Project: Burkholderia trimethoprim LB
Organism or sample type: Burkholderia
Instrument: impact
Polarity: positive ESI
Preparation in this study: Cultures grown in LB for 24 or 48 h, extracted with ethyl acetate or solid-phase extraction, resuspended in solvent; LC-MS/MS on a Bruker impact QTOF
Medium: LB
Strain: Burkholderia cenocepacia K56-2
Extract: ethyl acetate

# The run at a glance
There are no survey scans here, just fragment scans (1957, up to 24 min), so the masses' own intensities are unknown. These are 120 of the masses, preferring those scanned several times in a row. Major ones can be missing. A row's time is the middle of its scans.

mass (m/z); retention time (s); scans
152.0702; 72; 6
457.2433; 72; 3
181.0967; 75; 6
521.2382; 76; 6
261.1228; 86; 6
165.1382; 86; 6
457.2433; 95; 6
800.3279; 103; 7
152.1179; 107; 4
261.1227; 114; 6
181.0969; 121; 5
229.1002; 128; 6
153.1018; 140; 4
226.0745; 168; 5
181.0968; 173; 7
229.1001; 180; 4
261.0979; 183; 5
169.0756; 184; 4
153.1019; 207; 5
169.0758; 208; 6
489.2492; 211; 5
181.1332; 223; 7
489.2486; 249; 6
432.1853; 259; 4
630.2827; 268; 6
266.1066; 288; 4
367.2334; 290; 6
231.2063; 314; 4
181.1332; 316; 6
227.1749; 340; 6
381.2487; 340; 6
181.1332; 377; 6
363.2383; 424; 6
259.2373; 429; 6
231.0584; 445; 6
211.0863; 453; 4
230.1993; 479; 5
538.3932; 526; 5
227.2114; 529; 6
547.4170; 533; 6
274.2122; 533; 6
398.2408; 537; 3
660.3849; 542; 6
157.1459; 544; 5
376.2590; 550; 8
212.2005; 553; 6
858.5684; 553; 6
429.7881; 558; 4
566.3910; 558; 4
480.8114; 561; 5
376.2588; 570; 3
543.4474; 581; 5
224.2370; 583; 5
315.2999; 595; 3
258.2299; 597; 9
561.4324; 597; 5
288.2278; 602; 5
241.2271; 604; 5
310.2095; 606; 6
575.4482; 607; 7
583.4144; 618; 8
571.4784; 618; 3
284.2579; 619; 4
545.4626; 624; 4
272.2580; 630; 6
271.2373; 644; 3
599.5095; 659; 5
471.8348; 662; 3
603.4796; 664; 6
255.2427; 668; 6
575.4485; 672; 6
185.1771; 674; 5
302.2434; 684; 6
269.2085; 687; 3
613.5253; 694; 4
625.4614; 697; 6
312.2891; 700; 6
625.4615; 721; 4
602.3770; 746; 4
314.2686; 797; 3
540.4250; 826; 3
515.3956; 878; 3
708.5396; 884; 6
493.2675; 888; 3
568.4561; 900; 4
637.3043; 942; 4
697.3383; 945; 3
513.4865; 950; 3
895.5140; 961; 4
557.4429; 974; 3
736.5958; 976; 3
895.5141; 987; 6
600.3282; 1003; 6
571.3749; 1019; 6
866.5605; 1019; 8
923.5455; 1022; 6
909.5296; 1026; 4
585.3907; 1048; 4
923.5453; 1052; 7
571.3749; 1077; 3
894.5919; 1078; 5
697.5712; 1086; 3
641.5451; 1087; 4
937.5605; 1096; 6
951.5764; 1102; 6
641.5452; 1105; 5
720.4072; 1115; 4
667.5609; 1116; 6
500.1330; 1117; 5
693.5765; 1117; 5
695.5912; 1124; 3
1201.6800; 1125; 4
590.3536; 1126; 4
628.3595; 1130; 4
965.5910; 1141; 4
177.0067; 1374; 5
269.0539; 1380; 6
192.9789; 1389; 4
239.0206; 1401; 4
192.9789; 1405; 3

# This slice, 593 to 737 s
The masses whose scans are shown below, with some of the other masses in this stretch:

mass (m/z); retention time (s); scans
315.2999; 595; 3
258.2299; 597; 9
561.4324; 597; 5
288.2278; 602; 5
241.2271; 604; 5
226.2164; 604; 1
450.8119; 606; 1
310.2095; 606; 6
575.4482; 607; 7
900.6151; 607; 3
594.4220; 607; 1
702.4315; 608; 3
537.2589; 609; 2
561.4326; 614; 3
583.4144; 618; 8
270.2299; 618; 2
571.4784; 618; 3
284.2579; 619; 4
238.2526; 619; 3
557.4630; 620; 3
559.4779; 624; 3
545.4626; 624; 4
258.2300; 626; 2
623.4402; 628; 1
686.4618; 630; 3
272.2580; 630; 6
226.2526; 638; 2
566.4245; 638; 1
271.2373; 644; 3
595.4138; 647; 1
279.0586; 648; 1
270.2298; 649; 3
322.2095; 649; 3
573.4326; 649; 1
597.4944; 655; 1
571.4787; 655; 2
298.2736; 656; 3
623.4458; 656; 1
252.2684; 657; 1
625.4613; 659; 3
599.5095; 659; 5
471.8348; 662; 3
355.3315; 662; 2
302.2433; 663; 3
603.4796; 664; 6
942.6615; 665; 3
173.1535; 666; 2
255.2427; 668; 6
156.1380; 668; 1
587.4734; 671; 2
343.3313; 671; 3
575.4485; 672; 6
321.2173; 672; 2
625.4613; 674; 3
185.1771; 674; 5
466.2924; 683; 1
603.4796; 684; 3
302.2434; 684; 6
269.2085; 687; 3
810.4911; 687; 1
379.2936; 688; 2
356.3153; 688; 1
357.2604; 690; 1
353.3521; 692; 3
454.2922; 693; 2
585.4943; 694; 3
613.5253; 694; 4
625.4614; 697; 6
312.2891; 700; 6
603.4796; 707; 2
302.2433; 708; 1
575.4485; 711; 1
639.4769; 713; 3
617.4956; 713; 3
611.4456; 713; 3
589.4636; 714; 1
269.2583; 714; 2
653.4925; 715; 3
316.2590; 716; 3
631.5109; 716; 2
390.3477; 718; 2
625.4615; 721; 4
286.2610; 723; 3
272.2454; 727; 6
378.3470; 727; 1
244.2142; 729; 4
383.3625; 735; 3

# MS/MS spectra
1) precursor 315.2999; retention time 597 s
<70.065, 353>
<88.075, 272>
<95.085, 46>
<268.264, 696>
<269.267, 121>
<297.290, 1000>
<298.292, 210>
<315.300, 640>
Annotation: C18H39N2O2+; most likely C18H38N2O2 as [M+H]+. No structure assigned. Estimated probability 0.76.
Peak assignments: 315.300 C18H39N2O2+ (precursor); 297.290 C18H37N2O+; 268.264 C17H34NO+; 95.085 C7H11+; 88.075 C4H10NO+; 70.065 C4H8N+

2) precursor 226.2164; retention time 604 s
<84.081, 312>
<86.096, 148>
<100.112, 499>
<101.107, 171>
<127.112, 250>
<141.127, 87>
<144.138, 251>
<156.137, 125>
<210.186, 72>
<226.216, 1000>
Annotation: The ion is C14H28NO+. Estimated probability 0.99.
Peak assignments: 226.216 C14H28NO+ (precursor); 210.186 C13H24NO+; 156.137 C9H18NO+; 144.138 C8H18NO+; 141.127 C9H17O+; 127.112 C8H15O+; 100.112 C6H14N+; 86.096 C5H12N+; 84.081 C5H10N+

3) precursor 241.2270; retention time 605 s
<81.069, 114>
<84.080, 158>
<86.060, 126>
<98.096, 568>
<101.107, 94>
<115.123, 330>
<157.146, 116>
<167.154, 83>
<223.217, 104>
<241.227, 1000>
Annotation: Tentative composition C14H29N2O+. Estimated probability 0.78.
Peak assignments: 241.227 C14H29N2O+ (precursor); 223.217 C14H27N2+; 167.154 C10H19N2+; 115.123 C6H15N2+; 101.107 C5H13N2+; 98.096 C6H12N+; 86.060 C4H8NO+; 84.080 C5H10N+; 81.069 C6H9+

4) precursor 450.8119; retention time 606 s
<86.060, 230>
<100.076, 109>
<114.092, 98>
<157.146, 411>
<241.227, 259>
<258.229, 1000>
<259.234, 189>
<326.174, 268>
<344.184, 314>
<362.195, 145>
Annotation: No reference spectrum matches. No confident formula. Low-mass fragments fit 100.076 C5H10NO+, 86.060 C4H8NO+.

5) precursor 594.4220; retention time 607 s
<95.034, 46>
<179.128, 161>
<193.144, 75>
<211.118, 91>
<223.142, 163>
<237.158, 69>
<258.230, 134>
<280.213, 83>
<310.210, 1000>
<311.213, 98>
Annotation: Tentative composition C31H56N5O6+. Another ion of the same compound would help confirm this. Estimated probability 0.50.
Peak assignments: 179.128 C8H19O4+; 95.034 C2H7O4+

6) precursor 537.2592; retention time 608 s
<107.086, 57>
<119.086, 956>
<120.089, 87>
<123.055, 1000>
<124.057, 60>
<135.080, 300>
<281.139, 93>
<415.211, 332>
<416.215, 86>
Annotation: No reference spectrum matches. Tentative formulas, best first: C30H37N2O7+, score 0.42. Low-mass fragments fit 135.080 C9H11O+, 123.055 C6H7N2O+, 119.086 C9H11+, 107.086 C8H11+.

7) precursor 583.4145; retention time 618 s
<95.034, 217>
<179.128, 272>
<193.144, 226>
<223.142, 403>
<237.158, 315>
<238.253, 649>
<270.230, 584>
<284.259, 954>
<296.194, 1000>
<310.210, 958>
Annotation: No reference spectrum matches. No confident formula.

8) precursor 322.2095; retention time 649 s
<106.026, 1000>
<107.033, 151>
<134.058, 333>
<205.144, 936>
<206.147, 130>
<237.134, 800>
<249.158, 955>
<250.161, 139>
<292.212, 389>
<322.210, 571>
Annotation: C15H29N3NaO3+; most likely C15H29N3O3 as [M+Na]+. No structure assigned. Another ion of the same compound would help confirm this. Estimated probability 0.70.
Peak assignments: 322.210 C15H29N3NaO3+ (precursor); 249.158 C12H22N2NaO2+; 134.058 C6H9NNaO+; 106.026 C4H5NNaO+

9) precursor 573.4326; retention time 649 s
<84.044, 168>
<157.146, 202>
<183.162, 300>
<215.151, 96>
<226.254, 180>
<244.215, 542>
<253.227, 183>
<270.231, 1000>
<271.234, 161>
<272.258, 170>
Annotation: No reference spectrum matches. No confident formula. Low-mass fragments fit 84.044 C4H6NO+.

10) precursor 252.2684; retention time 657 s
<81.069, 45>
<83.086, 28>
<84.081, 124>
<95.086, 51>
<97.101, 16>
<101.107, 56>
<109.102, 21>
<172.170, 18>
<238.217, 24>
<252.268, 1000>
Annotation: The ion is C17H34N+. Estimated probability 0.99.
Peak assignments: 252.268 C17H34N+ (precursor); 109.102 C8H13+; 97.101 C7H13+; 95.086 C7H11+; 84.081 C5H10N+; 83.086 C6H11+; 81.069 C6H9+

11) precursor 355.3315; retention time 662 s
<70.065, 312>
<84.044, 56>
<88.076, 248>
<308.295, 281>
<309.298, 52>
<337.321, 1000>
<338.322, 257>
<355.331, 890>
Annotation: C21H43N2O2+; most likely C21H42N2O2 as [M+H]+. No structure assigned. Estimated probability 0.72.
Peak assignments: 355.331 C21H43N2O2+ (precursor); 337.321 C21H41N2O+; 308.295 C20H38NO+; 88.076 C4H10NO+; 84.044 C4H6NO+; 70.065 C4H8N+

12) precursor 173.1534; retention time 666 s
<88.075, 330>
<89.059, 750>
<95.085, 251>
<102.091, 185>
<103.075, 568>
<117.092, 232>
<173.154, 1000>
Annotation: [M+H]+ of C10H20O2; best candidate, uncertain: Capric acid, CCCCCCCCCC(=O)O. Estimated probability 0.58. Class: Fatty Acyls.
Peak assignments: 173.154 C10H21O2+ (precursor); 117.092 C6H13O2+; 103.075 C5H11O2+; 95.085 C7H11+
Ranked candidates for C10H20O2 [M+H]+: Capric acid, CCCCCCCCCC(=O)O (58%); not listed (42%)

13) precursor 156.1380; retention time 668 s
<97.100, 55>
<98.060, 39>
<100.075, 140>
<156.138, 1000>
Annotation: C9H18NO+; most likely C9H17NO as [M+H]+. No structure assigned. Estimated probability 0.97.
Peak assignments: 156.138 C9H18NO+ (precursor); 100.075 C5H10NO+; 98.060 C5H8NO+

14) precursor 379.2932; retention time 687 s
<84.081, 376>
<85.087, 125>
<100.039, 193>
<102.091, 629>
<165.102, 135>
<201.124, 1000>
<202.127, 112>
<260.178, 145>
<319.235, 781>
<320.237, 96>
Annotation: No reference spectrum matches. No confident formula. Low-mass fragments fit 165.102 C9H13N2O+, 102.091 C5H12NO+, 100.039 C4H6NO2+, 84.081 C5H10N+.

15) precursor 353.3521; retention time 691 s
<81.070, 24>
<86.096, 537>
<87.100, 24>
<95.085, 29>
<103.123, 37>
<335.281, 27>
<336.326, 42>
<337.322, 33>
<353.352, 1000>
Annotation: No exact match. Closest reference: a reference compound, CCCCCCCCCCCC(=O)NCCCCCN ([M+H]+ 285.2900), shifted by +68.0626 (+C5H8). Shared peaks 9, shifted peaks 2. Formula C22H44N2O, [M+H]+. The scaffold is a hypothesis.
Peak assignments: 353.352 C22H45N2O+ (precursor); 336.326 C22H42NO+; 103.123 C5H15N2+; 95.085 C7H11+; 86.096 C5H12N+; 81.070 C6H9+

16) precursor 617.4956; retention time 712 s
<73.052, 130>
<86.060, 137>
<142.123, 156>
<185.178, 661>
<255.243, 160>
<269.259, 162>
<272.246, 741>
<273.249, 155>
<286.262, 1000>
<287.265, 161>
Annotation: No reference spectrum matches. No confident formula. Low-mass fragments fit 142.123 C8H16NO+, 86.060 C4H8NO+.

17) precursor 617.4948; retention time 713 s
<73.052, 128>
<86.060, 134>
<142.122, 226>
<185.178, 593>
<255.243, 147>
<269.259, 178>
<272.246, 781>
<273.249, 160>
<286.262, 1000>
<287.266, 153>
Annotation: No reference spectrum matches. No confident formula. Low-mass fragments fit 142.122 C8H16NO+, 86.060 C4H8NO+.

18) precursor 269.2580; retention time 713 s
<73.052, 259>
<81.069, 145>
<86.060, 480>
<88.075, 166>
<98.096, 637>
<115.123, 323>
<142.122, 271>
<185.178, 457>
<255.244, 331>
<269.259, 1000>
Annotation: The ion is C16H33N2O+. Estimated probability 0.93.
Peak assignments: 269.259 C16H33N2O+ (precursor); 255.244 C15H31N2O+; 142.122 C8H16NO+; 115.123 C6H15N2+; 98.096 C6H12N+; 88.075 C4H10NO+; 86.060 C4H8NO+; 81.069 C6H9+

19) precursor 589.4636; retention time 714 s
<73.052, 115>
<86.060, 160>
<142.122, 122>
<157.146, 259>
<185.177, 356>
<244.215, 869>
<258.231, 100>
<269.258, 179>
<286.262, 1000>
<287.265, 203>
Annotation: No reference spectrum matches. No confident formula. Low-mass fragments fit 142.122 C8H16NO+, 86.060 C4H8NO+.

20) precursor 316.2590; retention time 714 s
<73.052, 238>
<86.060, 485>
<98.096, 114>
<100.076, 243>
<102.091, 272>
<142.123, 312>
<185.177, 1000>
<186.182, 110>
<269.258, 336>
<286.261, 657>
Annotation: C16H34N3O3+; most likely C16H33N3O3 as [M+H]+. No structure assigned. Estimated probability 0.86.
Peak assignments: 142.123 C8H16NO+; 102.091 C5H12NO+; 100.076 C5H10NO+; 98.096 C6H12N+; 86.060 C4H8NO+

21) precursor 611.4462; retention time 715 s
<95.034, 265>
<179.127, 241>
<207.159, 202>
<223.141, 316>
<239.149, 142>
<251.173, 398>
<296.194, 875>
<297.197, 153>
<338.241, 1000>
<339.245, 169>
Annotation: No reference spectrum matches. Tentative formulas, best first: C30H63N2O10+, score 0.15.

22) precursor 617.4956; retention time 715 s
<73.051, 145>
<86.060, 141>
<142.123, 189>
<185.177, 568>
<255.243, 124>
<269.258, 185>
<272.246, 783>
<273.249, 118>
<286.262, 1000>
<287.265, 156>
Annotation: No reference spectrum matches. No confident formula. Low-mass fragments fit 142.123 C8H16NO+, 86.060 C4H8NO+.

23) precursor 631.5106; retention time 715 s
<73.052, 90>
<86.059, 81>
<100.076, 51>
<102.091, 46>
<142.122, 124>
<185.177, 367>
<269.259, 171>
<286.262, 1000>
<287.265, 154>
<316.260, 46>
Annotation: Appears at about the same time as scan 20, and together they fit one molecule, C16H33N3O3, as [M+H]+ there and [2M+H]+ here. Going by this scan only: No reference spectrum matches. No confident formula. Low-mass fragments fit 142.122 C8H16NO+, 100.076 C5H10NO+.

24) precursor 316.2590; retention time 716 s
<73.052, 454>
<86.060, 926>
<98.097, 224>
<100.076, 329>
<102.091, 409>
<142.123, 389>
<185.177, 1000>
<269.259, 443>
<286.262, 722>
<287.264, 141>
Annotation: C16H34N3O3+; most likely C16H33N3O3 as [M+H]+. No structure assigned. Estimated probability 0.86.
Peak assignments: 142.123 C8H16NO+; 102.091 C5H12NO+; 100.076 C5H10NO+; 98.097 C6H12N+; 86.060 C4H8NO+

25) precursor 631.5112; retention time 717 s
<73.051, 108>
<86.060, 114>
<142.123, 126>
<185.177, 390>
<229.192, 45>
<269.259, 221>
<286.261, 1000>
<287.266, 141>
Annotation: Appears at about the same time as scan 20, and the two masses fit one molecule, C16H33N3O3, as [M+H]+ there and [2M+H]+ here. Going by this scan only: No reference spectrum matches. No confident formula. Low-mass fragments fit 142.123 C8H16NO+, 86.060 C4H8NO+.

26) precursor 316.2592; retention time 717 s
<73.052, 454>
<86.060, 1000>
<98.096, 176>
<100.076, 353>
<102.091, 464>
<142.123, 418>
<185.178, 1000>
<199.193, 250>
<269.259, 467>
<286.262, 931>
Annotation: C16H34N3O3+; most likely C16H33N3O3 as [M+H]+. No structure assigned. Estimated probability 0.86.
Peak assignments: 142.123 C8H16NO+; 102.091 C5H12NO+; 100.076 C5H10NO+; 98.096 C6H12N+; 86.060 C4H8NO+

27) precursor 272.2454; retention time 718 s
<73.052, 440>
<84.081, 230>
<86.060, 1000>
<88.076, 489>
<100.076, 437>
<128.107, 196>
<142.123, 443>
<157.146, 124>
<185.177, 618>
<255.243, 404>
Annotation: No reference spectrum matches. No confident formula.

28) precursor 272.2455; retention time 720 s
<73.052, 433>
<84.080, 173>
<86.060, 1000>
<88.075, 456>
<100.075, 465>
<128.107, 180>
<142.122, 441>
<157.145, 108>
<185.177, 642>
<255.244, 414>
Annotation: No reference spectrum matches. No confident formula.

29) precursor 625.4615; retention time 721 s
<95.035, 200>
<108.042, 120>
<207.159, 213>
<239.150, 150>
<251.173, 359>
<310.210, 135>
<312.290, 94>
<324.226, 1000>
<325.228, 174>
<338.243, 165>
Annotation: Tentative composition C30H62N6NaO6+. Estimated probability 0.80.
Peak assignments: 324.226 C15H31N3NaO3+; 312.290 C19H38NO2+; 310.210 C14H29N3NaO3+; 251.173 C12H24N2NaO2+; 239.150 C11H19N4O2+; 207.159 C10H23O4+; 108.042 C4H7NNaO+

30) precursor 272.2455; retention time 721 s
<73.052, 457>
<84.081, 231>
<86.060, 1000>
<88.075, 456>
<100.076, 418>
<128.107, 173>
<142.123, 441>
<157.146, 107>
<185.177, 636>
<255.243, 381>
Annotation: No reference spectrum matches. No confident formula.

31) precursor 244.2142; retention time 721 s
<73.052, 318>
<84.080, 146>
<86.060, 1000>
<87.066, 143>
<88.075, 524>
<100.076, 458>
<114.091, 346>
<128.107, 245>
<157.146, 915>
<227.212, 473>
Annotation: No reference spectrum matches. No confident formula.

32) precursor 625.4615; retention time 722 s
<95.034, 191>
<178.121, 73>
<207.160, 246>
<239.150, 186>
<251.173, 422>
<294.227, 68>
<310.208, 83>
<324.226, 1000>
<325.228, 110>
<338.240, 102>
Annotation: Tentative composition C30H62N6NaO6+. Estimated probability 0.80.
Peak assignments: 324.226 C15H31N3NaO3+; 310.208 C11H28N5O5+; 251.173 C12H24N2NaO2+; 207.160 C11H19N4+; 178.121 C9H17NNaO+

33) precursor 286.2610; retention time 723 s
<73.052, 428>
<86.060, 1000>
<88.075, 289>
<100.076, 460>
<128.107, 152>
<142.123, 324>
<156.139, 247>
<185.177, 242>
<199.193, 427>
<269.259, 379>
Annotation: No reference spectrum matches. No confident formula. Low-mass fragments fit 86.060 C4H8NO+.

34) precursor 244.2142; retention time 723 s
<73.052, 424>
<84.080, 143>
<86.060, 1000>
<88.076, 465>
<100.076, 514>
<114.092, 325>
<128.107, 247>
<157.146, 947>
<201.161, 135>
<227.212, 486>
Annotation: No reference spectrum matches. No confident formula.

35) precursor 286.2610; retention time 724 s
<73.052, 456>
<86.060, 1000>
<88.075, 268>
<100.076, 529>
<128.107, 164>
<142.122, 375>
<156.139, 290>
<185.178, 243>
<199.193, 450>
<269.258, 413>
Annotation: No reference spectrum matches. No confident formula. Low-mass fragments fit 86.060 C4H8NO+.

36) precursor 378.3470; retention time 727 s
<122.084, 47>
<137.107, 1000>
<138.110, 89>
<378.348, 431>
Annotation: Tentative composition C23H44N3O+. Estimated probability 0.88.
Peak assignments: 378.348 C23H44N3O+ (precursor); 137.107 C8H13N2+

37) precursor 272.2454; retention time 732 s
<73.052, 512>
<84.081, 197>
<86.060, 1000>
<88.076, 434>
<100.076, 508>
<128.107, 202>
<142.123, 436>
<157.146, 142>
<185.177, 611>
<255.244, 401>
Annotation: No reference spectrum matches. No confident formula.

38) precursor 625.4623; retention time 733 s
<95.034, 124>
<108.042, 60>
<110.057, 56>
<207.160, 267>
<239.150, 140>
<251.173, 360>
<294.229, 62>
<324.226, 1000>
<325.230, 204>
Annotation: Tentative composition C30H62N6NaO6+. Estimated probability 0.80.
Peak assignments: 324.226 C15H31N3NaO3+; 294.229 C15H28N5O+; 251.173 C12H24N2NaO2+; 110.057 C4H9NNaO+; 108.042 C4H7NNaO+

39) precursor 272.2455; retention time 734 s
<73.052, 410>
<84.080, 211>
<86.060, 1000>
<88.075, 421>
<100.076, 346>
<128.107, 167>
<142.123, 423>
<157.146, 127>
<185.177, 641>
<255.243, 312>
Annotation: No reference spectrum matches. No confident formula.

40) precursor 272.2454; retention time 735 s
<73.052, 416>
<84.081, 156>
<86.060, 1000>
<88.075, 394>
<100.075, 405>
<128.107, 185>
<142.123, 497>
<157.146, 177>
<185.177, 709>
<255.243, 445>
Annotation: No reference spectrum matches. No confident formula.

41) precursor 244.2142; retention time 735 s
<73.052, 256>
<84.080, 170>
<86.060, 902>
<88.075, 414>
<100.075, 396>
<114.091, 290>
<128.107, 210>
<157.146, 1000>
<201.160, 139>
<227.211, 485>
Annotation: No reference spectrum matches. No confident formula.

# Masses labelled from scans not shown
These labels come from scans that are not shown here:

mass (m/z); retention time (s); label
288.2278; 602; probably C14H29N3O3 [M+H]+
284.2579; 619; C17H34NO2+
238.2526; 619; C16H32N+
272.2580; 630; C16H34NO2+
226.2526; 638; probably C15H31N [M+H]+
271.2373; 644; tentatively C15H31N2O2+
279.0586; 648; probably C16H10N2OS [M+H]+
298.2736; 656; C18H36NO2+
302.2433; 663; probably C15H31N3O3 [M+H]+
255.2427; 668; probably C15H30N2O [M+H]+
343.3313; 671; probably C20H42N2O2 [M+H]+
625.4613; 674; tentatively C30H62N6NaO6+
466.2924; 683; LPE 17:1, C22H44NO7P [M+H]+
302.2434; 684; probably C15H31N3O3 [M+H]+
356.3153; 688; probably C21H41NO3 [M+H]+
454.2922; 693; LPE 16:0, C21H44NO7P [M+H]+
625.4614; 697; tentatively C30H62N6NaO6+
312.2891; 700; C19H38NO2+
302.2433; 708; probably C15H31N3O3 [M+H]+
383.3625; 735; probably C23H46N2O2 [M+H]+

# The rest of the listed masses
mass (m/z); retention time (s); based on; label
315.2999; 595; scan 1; probably C18H38N2O2 [M+H]+
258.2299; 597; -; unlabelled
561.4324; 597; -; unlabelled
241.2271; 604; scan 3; tentatively C14H29N2O+
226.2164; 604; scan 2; C14H28NO+
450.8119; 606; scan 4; unlabelled
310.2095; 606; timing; probably [M+Na]+ of the molecule that gives 288.2278 (C14H29N3O3)
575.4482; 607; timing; probably [2M+H]+ of the molecule that gives 288.2278 (C14H29N3O3)
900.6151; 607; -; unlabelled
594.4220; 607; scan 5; tentatively C31H56N5O6+
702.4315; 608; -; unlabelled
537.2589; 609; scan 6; unlabelled
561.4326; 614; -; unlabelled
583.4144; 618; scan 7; unlabelled
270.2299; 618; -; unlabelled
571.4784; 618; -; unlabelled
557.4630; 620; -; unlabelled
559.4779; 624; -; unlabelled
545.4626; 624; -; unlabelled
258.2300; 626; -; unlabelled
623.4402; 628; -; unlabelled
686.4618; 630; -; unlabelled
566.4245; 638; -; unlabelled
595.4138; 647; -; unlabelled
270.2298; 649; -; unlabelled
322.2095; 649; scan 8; probably C15H29N3O3 [M+Na]+
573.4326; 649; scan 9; unlabelled
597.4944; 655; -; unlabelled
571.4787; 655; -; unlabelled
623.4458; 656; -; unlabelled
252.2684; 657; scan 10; C17H34N+
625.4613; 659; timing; probably [2M+Na]+ of the molecule that gives 302.2433 (C15H31N3O3)
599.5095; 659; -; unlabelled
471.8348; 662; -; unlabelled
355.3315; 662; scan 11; probably C21H42N2O2 [M+H]+
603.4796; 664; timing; probably [2M+H]+ of the molecule that gives 302.2433 (C15H31N3O3)
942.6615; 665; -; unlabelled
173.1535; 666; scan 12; tentatively Capric acid, C10H20O2 [M+H]+
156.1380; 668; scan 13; probably C9H17NO [M+H]+
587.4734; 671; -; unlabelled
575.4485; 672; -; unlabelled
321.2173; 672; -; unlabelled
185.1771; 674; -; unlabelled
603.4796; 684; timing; probably [2M+H]+ of the molecule that gives 302.2434 (C15H31N3O3)
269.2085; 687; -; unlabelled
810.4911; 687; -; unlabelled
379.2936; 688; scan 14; unlabelled
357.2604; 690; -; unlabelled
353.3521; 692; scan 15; probably C22H44N2O [M+H]+
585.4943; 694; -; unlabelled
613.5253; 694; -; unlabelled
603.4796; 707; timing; probably [2M+H]+ of the molecule that gives 302.2433 (C15H31N3O3)
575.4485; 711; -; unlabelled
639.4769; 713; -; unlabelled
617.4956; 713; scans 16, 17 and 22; unlabelled
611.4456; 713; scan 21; unlabelled
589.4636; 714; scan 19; unlabelled
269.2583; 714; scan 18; C16H33N2O+
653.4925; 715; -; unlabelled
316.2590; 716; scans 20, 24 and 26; probably C16H33N3O3 [M+H]+
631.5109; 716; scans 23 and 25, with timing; probably [2M+H]+ of the molecule that gives 316.2590 (C16H33N3O3)
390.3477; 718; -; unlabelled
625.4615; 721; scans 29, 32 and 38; tentatively C30H62N6NaO6+
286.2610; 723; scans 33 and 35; unlabelled
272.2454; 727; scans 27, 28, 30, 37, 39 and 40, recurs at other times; unlabelled (perhaps background, or a peak's tail)
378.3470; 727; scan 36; tentatively C23H44N3O+
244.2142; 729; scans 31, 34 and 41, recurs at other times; unlabelled (perhaps background, or a peak's tail)

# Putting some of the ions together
- At 602 s, 3 masses probably come from one molecule, C14H29N3O3: 288.2278 [M+H]+, 310.2095 [M+Na]+ and 575.4482 [2M+H]+.
- At 663 s, 3 masses probably come from one molecule, C15H31N3O3: 302.2433 [M+H]+, 603.4796 [2M+H]+ and 625.4613 [2M+Na]+.
- At 684 s, 2 masses probably come from one molecule, C15H31N3O3: 302.2434 [M+H]+ and 603.4796 [2M+H]+.
- At 708 s, 2 masses probably come from one molecule, C15H31N3O3: 302.2433 [M+H]+ and 603.4796 [2M+H]+.
- At 716 s, 2 masses probably come from one molecule, C16H33N3O3: 316.2590 [M+H]+ and 631.5109 [2M+H]+.